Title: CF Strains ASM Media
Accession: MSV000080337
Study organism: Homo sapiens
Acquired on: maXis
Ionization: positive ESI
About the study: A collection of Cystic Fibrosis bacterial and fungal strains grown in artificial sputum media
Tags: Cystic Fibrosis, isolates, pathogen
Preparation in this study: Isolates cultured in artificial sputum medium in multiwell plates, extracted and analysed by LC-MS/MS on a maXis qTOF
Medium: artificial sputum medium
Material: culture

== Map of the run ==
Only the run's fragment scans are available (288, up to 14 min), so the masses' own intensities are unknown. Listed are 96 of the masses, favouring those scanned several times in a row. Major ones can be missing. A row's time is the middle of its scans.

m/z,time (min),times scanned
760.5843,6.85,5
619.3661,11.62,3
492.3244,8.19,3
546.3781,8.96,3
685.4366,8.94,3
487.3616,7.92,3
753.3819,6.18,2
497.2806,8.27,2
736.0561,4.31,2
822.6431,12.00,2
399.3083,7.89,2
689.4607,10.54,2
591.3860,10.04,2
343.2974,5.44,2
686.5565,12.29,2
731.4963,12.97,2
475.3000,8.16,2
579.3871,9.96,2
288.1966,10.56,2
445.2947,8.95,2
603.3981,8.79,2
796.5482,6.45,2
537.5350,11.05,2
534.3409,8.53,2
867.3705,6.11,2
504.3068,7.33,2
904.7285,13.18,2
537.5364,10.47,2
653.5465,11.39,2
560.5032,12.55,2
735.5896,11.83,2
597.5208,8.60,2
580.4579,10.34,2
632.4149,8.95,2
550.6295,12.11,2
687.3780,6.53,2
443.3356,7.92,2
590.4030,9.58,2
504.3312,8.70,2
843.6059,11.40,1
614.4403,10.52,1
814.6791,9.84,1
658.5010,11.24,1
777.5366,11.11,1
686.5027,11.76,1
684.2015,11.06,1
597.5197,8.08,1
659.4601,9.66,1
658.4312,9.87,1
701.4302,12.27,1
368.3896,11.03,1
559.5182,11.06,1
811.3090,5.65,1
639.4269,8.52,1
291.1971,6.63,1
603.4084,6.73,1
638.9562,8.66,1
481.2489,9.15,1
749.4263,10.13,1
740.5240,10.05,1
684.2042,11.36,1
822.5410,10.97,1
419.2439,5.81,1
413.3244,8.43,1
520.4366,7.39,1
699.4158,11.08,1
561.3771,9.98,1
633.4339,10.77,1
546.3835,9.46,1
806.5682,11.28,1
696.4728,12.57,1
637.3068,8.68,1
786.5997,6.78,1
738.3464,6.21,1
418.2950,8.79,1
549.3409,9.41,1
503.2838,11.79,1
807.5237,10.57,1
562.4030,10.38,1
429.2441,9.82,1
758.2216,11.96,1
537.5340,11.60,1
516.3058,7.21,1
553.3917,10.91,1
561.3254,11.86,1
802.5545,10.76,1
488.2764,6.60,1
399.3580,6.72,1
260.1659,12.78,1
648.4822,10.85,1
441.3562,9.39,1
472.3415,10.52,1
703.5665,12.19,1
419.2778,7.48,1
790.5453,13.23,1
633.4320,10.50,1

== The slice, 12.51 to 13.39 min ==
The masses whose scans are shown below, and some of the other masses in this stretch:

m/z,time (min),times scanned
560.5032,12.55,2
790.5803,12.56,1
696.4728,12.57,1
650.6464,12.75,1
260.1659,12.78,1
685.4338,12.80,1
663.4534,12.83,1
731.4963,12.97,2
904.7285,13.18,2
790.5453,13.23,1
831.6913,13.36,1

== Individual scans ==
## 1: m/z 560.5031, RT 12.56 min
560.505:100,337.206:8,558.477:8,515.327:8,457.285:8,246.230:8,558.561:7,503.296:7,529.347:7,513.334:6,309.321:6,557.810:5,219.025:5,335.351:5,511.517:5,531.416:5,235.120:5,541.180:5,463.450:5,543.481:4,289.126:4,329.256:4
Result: Composition C34H67NNaO3+; not identified further. This ion alone may not settle the call.

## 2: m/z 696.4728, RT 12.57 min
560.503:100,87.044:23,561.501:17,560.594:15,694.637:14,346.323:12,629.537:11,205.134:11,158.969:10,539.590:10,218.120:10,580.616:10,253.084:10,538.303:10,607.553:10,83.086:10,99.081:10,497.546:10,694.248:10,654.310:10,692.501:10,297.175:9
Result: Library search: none. Formula: undetermined. Fragments with one fitting formula: 87.044 C4H7O2+, 83.086 C6H11+.

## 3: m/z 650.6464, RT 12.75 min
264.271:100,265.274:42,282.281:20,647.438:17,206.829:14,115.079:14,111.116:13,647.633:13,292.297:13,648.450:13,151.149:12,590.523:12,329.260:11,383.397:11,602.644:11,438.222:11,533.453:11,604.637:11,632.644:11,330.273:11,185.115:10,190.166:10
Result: Lipid: Cer 18:1;O2/24:0 (C42H83NO3, [M+H]+).
Peak assignments: 111.116: C8H15+; 151.149: C11H19+; 264.271: C18H34N+; 282.281: C18H36NO+; 604.637: C41H82NO+ (CH2O2 lost)

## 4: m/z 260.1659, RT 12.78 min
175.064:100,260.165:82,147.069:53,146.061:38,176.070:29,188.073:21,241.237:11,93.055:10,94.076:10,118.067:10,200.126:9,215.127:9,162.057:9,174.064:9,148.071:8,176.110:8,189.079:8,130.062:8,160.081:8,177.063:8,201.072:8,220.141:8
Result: Composition C16H22NO2+; not identified further.

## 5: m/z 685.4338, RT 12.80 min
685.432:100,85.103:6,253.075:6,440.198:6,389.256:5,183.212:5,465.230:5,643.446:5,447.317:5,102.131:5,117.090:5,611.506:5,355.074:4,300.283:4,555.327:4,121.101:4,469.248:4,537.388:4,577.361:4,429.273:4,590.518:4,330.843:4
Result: Composition C42H63NaO4P+; not identified further. This ion alone may not settle the call.

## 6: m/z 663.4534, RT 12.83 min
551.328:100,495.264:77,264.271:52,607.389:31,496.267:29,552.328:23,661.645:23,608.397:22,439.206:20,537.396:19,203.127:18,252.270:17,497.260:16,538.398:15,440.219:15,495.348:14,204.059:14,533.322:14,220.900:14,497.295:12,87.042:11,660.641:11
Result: [M+H]+ of C42H63O4P; a weak lead is Tris(2,4-di-tert-butylphenyl)phosphate, CC(C)(C)c1ccc(OP(=O)(Oc2ccc(C(C)(C)C)cc2C(C)(C)C)Oc2ccc(C(C)(C)C)cc2C(C)(C)C)c(C(C)(C)C)c1 or something close to it.

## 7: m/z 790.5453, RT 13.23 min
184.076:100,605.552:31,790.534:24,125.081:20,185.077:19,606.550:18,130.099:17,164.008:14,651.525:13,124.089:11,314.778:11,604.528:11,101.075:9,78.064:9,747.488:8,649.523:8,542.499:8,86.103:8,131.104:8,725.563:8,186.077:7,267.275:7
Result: Best ion formula, uncertain: C45H77NO8P+. This scan alone may not settle the call.
Peak assignments: 184.076: C12H10NO+; 186.077: C8H12NO4+; 604.528: C38H70NO4+; 605.552: C39H73O4+; 649.523: C43H69O4+; 790.534: C45H77NO8P+ precursor

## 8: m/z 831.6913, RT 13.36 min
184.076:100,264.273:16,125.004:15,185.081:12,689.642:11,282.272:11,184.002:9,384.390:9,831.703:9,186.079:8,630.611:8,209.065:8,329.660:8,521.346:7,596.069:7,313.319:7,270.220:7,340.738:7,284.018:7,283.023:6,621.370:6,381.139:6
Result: A weak lead: SM 42:1;O3, C47H95N2O7P, [M+H]+. This scan alone may not settle the call.
Peak assignments: 184.076: C12H10NO+; 313.319: C19H41N2O+; 831.703: C47H96N2O7P+ precursor

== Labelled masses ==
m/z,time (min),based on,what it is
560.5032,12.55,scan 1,probably C34H67NNaO3+
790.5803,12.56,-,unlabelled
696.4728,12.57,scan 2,unlabelled
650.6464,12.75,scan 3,"Cer 18:1;O2/24:0, C42H83NO3 [M+H]+"
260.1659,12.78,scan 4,probably C16H22NO2+
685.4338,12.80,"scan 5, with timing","probably [M+Na]+ of the molecule that gives 663.4534 (tentatively Tris(2,4-di-tert-butylphenyl)phosphate or an isomer), usually a lab contaminant"
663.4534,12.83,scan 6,"tentatively Tris(2,4-di-tert-butylphenyl)phosphate or an isomer, C42H63O4P [M+H]+, usually a lab contaminant"
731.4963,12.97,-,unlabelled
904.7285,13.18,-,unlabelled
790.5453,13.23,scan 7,tentatively C45H77NO8P+
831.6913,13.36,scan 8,"tentatively SM 42:1;O3, C47H95N2O7P [M+H]+"

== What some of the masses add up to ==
- At 12.83 min, 2 masses probably come from one molecule, tentatively Tris(2,4-di-tert-butylphenyl)phosphate or an isomer (C42H63O4P), usually a lab contaminant: 663.4534 [M+H]+ and 685.4338 [M+Na]+.